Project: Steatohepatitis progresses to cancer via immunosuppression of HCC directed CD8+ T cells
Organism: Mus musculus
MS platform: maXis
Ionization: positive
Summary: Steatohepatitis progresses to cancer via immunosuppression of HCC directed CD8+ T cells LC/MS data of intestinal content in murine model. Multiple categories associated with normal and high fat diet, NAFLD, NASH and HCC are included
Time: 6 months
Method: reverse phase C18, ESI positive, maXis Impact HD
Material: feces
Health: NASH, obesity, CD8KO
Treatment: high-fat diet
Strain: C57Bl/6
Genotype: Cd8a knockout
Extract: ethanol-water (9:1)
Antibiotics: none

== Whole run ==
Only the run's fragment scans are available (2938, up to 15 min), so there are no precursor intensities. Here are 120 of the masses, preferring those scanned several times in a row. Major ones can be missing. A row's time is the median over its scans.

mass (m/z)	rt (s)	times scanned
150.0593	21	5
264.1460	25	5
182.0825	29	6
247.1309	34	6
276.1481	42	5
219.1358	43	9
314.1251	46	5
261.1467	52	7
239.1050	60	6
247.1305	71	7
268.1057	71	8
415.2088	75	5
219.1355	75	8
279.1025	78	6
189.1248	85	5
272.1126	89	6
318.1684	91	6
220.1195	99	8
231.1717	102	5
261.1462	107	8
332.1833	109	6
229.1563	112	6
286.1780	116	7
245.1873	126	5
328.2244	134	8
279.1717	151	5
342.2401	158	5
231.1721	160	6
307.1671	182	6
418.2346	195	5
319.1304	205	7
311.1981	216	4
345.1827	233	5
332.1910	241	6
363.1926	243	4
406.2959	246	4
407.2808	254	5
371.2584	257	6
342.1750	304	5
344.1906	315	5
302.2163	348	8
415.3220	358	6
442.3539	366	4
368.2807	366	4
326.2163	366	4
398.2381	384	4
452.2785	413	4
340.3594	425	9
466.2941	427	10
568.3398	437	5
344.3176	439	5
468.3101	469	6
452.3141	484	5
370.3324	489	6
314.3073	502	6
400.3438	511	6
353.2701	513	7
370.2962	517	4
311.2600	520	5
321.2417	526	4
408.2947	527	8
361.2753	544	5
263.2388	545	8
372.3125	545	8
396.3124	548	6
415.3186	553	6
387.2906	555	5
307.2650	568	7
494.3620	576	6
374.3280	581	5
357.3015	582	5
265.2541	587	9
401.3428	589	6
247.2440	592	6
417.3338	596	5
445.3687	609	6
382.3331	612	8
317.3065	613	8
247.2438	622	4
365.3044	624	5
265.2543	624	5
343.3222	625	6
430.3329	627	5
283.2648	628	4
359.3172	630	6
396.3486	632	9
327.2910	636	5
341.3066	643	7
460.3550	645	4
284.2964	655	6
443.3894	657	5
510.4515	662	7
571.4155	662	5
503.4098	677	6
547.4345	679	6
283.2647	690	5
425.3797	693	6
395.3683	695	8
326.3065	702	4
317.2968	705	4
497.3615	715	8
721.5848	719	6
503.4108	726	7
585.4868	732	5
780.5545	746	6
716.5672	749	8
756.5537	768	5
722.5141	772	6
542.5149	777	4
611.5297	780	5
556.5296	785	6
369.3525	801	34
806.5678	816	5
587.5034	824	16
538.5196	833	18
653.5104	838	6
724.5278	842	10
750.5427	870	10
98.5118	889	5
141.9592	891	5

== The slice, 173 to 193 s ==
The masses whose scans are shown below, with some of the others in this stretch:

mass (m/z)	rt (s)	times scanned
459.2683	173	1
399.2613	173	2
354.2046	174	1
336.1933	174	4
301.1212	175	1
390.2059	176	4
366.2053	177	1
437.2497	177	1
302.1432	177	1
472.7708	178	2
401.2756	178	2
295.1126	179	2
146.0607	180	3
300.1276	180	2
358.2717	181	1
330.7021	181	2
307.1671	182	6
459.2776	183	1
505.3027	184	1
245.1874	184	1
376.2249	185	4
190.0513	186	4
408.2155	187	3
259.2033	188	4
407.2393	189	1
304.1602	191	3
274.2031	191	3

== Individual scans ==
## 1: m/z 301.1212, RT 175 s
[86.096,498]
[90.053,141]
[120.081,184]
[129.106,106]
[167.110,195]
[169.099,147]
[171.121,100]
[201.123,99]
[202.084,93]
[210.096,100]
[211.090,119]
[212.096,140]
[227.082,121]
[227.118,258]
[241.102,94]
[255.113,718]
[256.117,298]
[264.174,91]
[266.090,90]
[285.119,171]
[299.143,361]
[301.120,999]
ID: Fragments with one fitting formula: 120.081 C8H10N+, 86.096 C5H12N+. Often a marker: 120.081 (phenylalanine immonium), 86.096 (leucine or isoleucine immonium); isomers are possible. Formula: undetermined. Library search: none.

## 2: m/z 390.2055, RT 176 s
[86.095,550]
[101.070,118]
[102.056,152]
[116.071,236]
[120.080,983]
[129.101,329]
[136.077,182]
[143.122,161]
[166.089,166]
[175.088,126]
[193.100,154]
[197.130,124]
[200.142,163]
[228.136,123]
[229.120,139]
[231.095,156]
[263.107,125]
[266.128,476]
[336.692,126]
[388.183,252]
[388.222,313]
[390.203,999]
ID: Fragments with one fitting formula: 136.077 C8H10NO+, 116.071 C5H10NO2+, 102.056 C4H8NO2+. Often a marker: 136.077 (tyrosine immonium); isomers are possible. Formula: undetermined. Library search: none.

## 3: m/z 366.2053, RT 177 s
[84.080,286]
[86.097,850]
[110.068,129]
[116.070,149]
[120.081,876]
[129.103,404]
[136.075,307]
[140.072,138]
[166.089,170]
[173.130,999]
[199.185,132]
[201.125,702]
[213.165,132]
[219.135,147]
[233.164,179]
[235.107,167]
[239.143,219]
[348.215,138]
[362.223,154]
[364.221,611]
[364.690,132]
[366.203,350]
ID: Likely formula C18H27N3O5 ([M+H]+, ion C18H28N3O5+). (p = 0.76).
Possible structures for C18H27N3O5 [M+H]+ (probability): Ser-Leu-Phe, CC(C)CC(NC(=O)C(N)CO)C(=O)NC(Cc1ccccc1)C(=O)O 14%; Leu-Ser-Phe, CC(C)CC(N)C(=O)NC(CO)C(=O)NC(Cc1ccccc1)C(=O)O 13%; Ser-Ile-Phe, CCC(C)C(NC(=O)C(N)CO)C(=O)NC(Cc1ccccc1)C(=O)O 7%; Thr-Val-Phe, CC(C)C(NC(=O)C(N)C(C)O)C(=O)NC(Cc1ccccc1)C(=O)O 6%; CC(C)CC(NC(=O)C(O)CN)C(=O)NC(Cc1ccccc1)C(=O)O 4%; none of these 56%
Annotated peaks: 86.097 = C5H12N+; 116.070 = C5H10NO2+; 120.081 = C8H10N+; 129.103 = C6H13N2O+; 136.075 = C8H10NO+; 201.125 = C9H17N2O3+; 213.165 = C16H21+; 219.135 = C9H19N2O4+; 235.107 = C12H15N2O3+; 239.143 = C17H19O+; 366.203 = C18H28N3O5+ (precursor)

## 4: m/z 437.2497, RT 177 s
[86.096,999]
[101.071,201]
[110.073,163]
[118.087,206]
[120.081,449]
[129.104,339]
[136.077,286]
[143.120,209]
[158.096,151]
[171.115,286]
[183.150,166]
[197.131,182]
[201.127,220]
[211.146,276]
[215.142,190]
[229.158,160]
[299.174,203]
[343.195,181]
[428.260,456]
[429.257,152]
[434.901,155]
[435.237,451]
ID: Fragments with one fitting formula: 158.096 C11H12N+, 136.077 C8H10NO+, 120.081 C8H10N+, 118.087 C5H12NO2+, 101.071 C4H9N2O+, 86.096 C5H12N+. Often a marker: 136.077 (tyrosine immonium), 120.081 (phenylalanine immonium), 86.096 (leucine or isoleucine immonium); isomers are possible. Formula: undetermined. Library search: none.

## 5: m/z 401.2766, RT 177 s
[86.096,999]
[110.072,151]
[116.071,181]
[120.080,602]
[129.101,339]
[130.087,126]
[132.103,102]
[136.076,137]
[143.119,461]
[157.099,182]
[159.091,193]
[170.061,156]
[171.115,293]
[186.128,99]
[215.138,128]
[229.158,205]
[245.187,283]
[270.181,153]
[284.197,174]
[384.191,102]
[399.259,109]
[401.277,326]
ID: Likely formula C19H36N4O5 ([M+H]+, ion C19H37N4O5+). (p = 0.87).
Annotated peaks: 86.096 = C5H12N+; 110.072 = C5H8N3+; 116.071 = C5H10NO2+; 129.101 = C6H13N2O+; 130.087 = C6H12NO2+; 132.103 = C6H14NO2+; 136.076 = C8H10NO+; 143.119 = C7H15N2O+; 159.091 = C10H11N2+; 170.061 = C11H8NO+; 186.128 = C13H16N+; 215.138 = C10H19N2O3+; 229.158 = C16H21O+; 245.187 = C12H25N2O3+; 270.181 = C13H24N3O3+; 284.197 = C14H26N3O3+; 401.277 = C19H37N4O5+ (precursor)

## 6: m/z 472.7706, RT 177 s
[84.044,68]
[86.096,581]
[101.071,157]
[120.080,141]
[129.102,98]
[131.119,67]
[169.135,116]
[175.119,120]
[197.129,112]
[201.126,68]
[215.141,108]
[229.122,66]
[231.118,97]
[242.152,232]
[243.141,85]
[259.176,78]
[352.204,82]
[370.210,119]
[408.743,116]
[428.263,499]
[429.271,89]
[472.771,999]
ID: Fragments with one fitting formula: 169.135 C9H17N2O+, 101.071 C4H9N2O+, 86.096 C5H12N+. Often a marker: 86.096 (leucine or isoleucine immonium); isomers are possible. Formula: undetermined. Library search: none.

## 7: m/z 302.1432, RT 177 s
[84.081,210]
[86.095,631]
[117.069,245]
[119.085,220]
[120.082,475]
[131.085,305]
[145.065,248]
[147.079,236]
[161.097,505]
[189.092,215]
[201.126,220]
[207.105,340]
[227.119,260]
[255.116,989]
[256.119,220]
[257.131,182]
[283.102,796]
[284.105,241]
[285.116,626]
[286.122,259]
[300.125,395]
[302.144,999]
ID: Neutral losses: NH3 to 285.116. Fragments with one fitting formula: 120.082 C8H10N+, 84.081 C5H10N+. Often a marker: 120.082 (phenylalanine immonium), 84.081 (lysine or pipecolate immonium); isomers are possible. Formula: undetermined. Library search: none.

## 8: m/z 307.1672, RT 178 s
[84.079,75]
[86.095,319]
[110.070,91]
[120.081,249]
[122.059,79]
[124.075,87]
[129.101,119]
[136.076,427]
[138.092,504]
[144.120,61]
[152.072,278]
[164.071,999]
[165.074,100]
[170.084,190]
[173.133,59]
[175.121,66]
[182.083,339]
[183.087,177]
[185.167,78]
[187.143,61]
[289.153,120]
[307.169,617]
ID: Fragments with one fitting formula: 173.133 C13H17+, 120.081 C8H10N+. Often a marker: 120.081 (phenylalanine immonium); isomers are possible. Candidate ion formulas, none certain: C16H23N2O4+, score 0.39. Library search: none.

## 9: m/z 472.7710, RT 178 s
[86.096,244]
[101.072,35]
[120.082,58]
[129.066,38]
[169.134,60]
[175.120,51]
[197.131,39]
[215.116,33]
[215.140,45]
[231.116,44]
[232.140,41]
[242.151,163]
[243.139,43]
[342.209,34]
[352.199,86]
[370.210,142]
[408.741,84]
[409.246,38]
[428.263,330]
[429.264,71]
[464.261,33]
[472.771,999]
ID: Fragments with one fitting formula: 120.082 C8H10N+, 101.072 C4H9N2O+, 86.096 C5H12N+. Often a marker: 120.082 (phenylalanine immonium), 86.096 (leucine or isoleucine immonium); isomers are possible. Formula: undetermined. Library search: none.

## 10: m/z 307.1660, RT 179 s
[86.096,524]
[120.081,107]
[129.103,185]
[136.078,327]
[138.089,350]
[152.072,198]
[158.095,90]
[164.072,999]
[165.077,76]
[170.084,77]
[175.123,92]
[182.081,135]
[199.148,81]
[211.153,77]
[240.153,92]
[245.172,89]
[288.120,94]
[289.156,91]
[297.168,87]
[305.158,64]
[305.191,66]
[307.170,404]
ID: Ion formula probably C16H23N2O4+. (p = 0.61).
Annotated peaks: 86.096 = C5H12N+; 120.081 = C8H10N+; 129.103 = C6H13N2O+; 164.072 = C9H10NO2+; 175.123 = C11H15N2+; 182.081 = C9H12NO3+; 199.148 = C15H19+; 289.156 = C16H21N2O3+; 307.170 = C16H23N2O4+ (precursor)

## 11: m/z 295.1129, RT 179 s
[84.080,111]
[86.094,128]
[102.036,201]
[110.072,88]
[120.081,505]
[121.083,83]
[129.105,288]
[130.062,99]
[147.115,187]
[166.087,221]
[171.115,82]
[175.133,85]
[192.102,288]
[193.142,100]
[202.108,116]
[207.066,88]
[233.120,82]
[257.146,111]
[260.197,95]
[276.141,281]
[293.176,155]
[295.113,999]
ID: Ion formula probably C14H19N2O3S+. A better scan would help confirm this.

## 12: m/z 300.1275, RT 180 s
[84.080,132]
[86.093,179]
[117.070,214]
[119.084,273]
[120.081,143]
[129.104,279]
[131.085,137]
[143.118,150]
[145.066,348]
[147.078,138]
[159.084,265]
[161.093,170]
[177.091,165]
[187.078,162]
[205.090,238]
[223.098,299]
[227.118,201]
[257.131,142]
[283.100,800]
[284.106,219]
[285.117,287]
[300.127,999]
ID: Neutral losses: NH3 to 283.100. Fragments with one fitting formula: 131.085 C10H11+, 120.081 C8H10N+, 117.070 C9H9+, 84.080 C5H10N+. Often a marker: 120.081 (phenylalanine immonium), 84.080 (lysine or pipecolate immonium); isomers are possible. Formula: undetermined. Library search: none.

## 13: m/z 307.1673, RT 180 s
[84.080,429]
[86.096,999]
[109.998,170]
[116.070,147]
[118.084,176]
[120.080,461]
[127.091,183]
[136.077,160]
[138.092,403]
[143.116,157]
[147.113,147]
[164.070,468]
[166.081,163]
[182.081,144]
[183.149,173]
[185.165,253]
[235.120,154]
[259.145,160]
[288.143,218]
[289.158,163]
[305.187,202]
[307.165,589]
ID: Ion formula probably C16H23N2O4+. A better scan would help confirm this. (p = 0.74).
Annotated peaks: 86.096 = C5H12N+; 116.070 = C5H10NO2+; 120.080 = C8H10N+; 136.077 = C8H10NO+; 138.092 = C8H12NO+; 147.113 = C6H15N2O2+; 164.070 = C9H10NO2+; 182.081 = C9H12NO3+; 183.149 = C10H19N2O+; 235.120 = C13H17NO3+•; 259.145 = C15H19N2O2+; 307.165 = C16H23N2O4+ (precursor)

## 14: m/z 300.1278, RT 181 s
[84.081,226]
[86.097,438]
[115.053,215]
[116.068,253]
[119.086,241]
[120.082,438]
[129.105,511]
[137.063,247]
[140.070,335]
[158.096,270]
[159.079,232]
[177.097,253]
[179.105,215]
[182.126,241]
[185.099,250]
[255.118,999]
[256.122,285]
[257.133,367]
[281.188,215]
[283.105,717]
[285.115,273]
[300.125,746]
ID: Fragments with one fitting formula: 120.082 C8H10N+, 119.086 C9H11+, 86.097 C5H12N+, 84.081 C5H10N+. Often a marker: 120.082 (phenylalanine immonium), 86.097 (leucine or isoleucine immonium), 84.081 (lysine or pipecolate immonium); isomers are possible. Formula: undetermined. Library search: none.

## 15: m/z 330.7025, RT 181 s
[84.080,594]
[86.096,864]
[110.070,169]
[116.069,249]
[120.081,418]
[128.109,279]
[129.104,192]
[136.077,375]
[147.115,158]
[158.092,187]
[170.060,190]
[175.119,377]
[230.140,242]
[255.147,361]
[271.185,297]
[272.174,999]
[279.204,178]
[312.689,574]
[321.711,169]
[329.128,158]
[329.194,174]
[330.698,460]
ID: Fragments with one fitting formula: 120.081 C8H10N+, 86.096 C5H12N+, 84.080 C5H10N+. Often a marker: 120.081 (phenylalanine immonium), 86.096 (leucine or isoleucine immonium), 84.080 (lysine or pipecolate immonium); isomers are possible. Formula: undetermined. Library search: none.

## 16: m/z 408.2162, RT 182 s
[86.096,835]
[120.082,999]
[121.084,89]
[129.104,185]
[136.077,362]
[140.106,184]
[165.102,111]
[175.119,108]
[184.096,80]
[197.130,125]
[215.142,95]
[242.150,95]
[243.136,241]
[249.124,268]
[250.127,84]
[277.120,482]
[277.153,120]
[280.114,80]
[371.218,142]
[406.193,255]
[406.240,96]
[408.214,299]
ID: Likely formula C20H29N3O6 ([M+H]+, ion C20H30N3O6+). (p = 0.91).
Possible structures for C20H29N3O6 [M+H]+ (probability): Glu-Leu-Phe, CC(C)CC(NC(=O)C(N)CCC(=O)O)C(=O)NC(Cc1ccccc1)C(=O)O 8%; Glu-Ile-Phe, CCC(C)C(NC(=O)C(N)CCC(=O)O)C(=O)NC(Cc1ccccc1)C(=O)O 3%; none of these 89%
Annotated peaks: 86.096 = C5H12N+; 120.082 = C8H10N+; 129.104 = C6H13N2O+; 136.077 = C8H10NO+; 140.106 = C8H14NO+; 165.102 = C9H13N2O+; 184.096 = C9H14NO3+; 197.130 = C10H17N2O2+; 242.150 = C11H20N3O3+; 249.124 = C13H17N2O3+; 277.120 = C14H17N2O4+; 408.214 = C20H30N3O6+ (precursor)

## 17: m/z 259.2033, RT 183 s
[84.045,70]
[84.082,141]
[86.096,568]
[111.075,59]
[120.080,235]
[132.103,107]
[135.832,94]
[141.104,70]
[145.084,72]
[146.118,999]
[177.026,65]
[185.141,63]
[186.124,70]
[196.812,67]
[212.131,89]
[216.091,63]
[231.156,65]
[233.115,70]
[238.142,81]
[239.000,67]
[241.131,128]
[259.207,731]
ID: Fragments with one fitting formula: 132.103 C6H14NO2+, 84.082 C5H10N+, 84.045 C4H6NO+. Candidate ion formulas, none certain: C13H27N2O3+, score 0.25. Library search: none.

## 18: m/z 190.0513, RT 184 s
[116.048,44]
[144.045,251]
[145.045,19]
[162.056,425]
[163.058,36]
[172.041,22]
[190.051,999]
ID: Likely Kynurenic acid, O=C(O)c1cc(=O)c2ccccc2[nH]1 (C10H7NO3, [M+H]+). (p = 0.78).
Possible structures for C10H7NO3 [M+H]+ (probability): Kynurenic acid, O=C(O)c1cc(=O)c2ccccc2[nH]1 78%; 8-hydroxy-2-quinolinecarboxylic acid, O=C(O)c1ccc2cccc(O)c2n1 5%; none of these 17%
Annotated peaks: 144.045 = C9H6NO+; 162.056 = C9H8NO2+; 172.041 = C10H6NO2+; 190.051 = C10H8NO3+ (precursor)

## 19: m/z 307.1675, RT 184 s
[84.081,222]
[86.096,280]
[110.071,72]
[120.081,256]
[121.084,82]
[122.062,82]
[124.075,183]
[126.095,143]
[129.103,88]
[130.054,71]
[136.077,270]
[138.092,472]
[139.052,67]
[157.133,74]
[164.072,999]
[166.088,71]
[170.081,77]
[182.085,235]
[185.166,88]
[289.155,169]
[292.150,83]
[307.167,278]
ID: Likely formula C16H22N2O4 ([M+H]+, ion C16H23N2O4+). A better scan would help confirm this. (p = 0.77).
Annotated peaks: 84.081 = C5H10N+; 86.096 = C5H12N+; 120.081 = C8H10N+; 129.103 = C6H13N2O+; 138.092 = C8H12NO+; 164.072 = C9H10NO2+; 166.088 = C9H12NO2+; 170.081 = C8H12NO3+; 289.155 = C16H21N2O3+; 307.167 = C16H23N2O4+ (precursor)

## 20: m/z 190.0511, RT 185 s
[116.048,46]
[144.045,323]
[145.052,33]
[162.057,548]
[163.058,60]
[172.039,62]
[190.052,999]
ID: Ion formula C10H8NO3+; adduct and structure open. A better scan would help confirm this.

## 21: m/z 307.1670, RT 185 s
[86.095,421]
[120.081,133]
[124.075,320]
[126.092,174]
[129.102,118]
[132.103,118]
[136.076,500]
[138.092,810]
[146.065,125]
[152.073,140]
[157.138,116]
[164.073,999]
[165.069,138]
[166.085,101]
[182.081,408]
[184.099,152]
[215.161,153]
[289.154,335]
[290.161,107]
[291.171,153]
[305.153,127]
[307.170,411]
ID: Ion formula probably C16H23N2O4+. (p = 0.80).
Annotated peaks: 120.081 = C8H10N+; 126.092 = C7H12NO+; 129.102 = C6H13N2O+; 132.103 = C6H14NO2+; 136.076 = C8H10NO+; 138.092 = C8H12NO+; 182.081 = C9H12NO3+; 184.099 = C12H12N2+•; 289.154 = C16H21N2O3+; 290.161 = C16H22N2O3+•

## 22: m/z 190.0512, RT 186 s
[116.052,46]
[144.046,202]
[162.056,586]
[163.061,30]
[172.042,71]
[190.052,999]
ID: [M+H]+ of C10H7NO3; best candidate, uncertain: Kynurenic acid, O=C(O)c1cc(=O)c2ccccc2[nH]1. A better scan would help confirm this. (p = 0.52).
Possible structures for C10H7NO3 [M+H]+ (probability): Kynurenic acid, O=C(O)c1cc(=O)c2ccccc2[nH]1 52%; 8-hydroxy-2-quinolinecarboxylic acid, O=C(O)c1ccc2cccc(O)c2n1 9%; none of these 39%
Annotated peaks: 162.056 = C9H8NO2+; 190.052 = C10H8NO3+ (precursor)

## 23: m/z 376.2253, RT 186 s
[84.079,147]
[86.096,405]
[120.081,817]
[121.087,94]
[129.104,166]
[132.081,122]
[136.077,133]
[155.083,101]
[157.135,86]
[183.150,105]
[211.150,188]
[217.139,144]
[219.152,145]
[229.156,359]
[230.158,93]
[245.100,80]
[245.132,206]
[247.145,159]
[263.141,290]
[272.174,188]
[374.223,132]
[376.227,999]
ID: Likely formula C20H29N3O4 ([M+H]+, ion C20H30N3O4+). A better scan would help confirm this. (p = 0.74).
Possible structures for C20H29N3O4 [M+H]+ (probability): Ile-Phe-Pro, CCC(C)C(N)C(=O)NC(Cc1ccccc1)C(=O)N1CCCC1C(=O)O 10%; Leu-Phe-Pro, CC(C)CC(N)C(=O)NC(Cc1ccccc1)C(=O)N1CCCC1C(=O)O 10%; Phe-Leu-Pro, CC(C)CC(NC(=O)C(N)Cc1ccccc1)C(=O)N1CCCC1C(=O)O 7%; Phe-Ile-Pro, CCC(C)C(NC(=O)C(N)Cc1ccccc1)C(=O)N1CCCC1C(=O)O 6%; Phe-Pro-Ile, CCC(C)C(NC(=O)C1CCCN1C(=O)C(N)Cc1ccccc1)C(=O)O 5%; none of these 62%
Annotated peaks: 86.096 = C5H12N+; 120.081 = C8H10N+; 129.104 = C6H13N2O+; 132.081 = C9H10N+; 136.077 = C8H10NO+; 155.083 = C7H11N2O2+; 183.150 = C10H19N2O+; 211.150 = C16H19+; 229.156 = C11H21N2O3+; 245.132 = C19H17+; 247.145 = C14H19N2O2+; 263.141 = C14H19N2O3+; 376.227 = C20H30N3O4+ (precursor)

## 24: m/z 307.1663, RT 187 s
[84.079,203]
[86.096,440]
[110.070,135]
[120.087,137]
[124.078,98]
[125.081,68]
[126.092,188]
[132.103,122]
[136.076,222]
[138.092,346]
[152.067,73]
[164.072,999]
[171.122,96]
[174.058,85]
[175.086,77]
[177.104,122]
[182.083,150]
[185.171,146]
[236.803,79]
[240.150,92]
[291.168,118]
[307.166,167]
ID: Likely formula C16H22N2O4 ([M+H]+, ion C16H23N2O4+). (p = 0.83).
Annotated peaks: 86.096 = C5H12N+; 126.092 = C7H12NO+; 132.103 = C6H14NO2+; 136.076 = C8H10NO+; 138.092 = C8H12NO+; 164.072 = C9H10NO2+; 177.104 = C10H13N2O+; 182.083 = C9H12NO3+; 307.166 = C16H23N2O4+ (precursor)

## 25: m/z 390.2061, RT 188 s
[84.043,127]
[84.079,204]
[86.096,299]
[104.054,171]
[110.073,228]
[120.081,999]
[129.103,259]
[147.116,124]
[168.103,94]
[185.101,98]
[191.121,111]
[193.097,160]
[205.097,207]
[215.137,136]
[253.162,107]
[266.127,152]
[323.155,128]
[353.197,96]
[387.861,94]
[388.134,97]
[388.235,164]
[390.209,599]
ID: Fragments with one fitting formula: 120.081 C8H10N+, 86.096 C5H12N+. Often a marker: 120.081 (phenylalanine immonium), 86.096 (leucine or isoleucine immonium); isomers are possible. Formula: undetermined. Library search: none.

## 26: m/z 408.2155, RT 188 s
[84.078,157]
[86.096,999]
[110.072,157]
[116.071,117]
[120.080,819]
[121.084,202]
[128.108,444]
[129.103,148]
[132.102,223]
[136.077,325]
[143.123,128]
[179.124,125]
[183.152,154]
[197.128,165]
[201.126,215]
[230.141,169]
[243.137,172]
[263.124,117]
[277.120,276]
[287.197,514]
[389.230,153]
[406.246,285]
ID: Ion formula probably C20H30N3O6+. (p = 0.61).
Annotated peaks: 86.096 = C5H12N+; 110.072 = C5H8N3+; 116.071 = C5H10NO2+; 120.080 = C8H10N+; 128.108 = C7H14NO+; 129.103 = C6H13N2O+; 132.102 = C6H14NO2+; 197.128 = C10H17N2O2+; 201.126 = C12H15N3+•; 230.141 = C14H18N2O+•; 243.137 = C14H17N3O+•; 263.124 = C10H19N2O6+; 277.120 = C14H17N2O4+; 287.197 = C14H27N2O4+

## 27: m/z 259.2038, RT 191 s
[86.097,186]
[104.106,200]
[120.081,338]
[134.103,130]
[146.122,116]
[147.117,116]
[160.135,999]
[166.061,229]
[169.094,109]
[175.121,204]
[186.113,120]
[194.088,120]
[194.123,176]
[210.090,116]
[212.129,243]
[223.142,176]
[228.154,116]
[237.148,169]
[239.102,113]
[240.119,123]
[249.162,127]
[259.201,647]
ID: Ion formula probably C13H27N2O3+. A better scan would help confirm this. Some main peaks are unassigned, so the spectrum may be mixed.

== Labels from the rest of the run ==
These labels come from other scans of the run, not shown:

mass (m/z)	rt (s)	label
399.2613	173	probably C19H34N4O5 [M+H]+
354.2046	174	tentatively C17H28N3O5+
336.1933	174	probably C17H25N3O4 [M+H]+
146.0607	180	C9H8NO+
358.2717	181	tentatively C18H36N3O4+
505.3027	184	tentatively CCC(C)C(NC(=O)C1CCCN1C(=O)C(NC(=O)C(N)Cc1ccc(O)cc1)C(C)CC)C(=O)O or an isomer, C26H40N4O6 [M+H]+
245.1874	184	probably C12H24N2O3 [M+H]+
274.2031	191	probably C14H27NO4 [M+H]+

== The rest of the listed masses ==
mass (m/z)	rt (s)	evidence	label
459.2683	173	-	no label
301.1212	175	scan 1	no label
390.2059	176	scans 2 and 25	no label
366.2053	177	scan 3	probably C18H27N3O5 [M+H]+
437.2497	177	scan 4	no label
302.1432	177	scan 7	no label
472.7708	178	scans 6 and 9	no label
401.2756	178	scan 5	probably C19H36N4O5 [M+H]+
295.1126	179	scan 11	tentatively C14H19N2O3S+
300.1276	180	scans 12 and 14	no label
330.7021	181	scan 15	no label
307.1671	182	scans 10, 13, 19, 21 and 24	probably C16H22N2O4 [M+H]+
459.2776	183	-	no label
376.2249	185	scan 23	probably C20H29N3O4 [M+H]+
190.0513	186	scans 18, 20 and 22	likely Kynurenic acid, C10H7NO3 [M+H]+
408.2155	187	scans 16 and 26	probably C20H29N3O6 [M+H]+
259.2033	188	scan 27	tentatively C13H27N2O3+ (the spectrum may be mixed)
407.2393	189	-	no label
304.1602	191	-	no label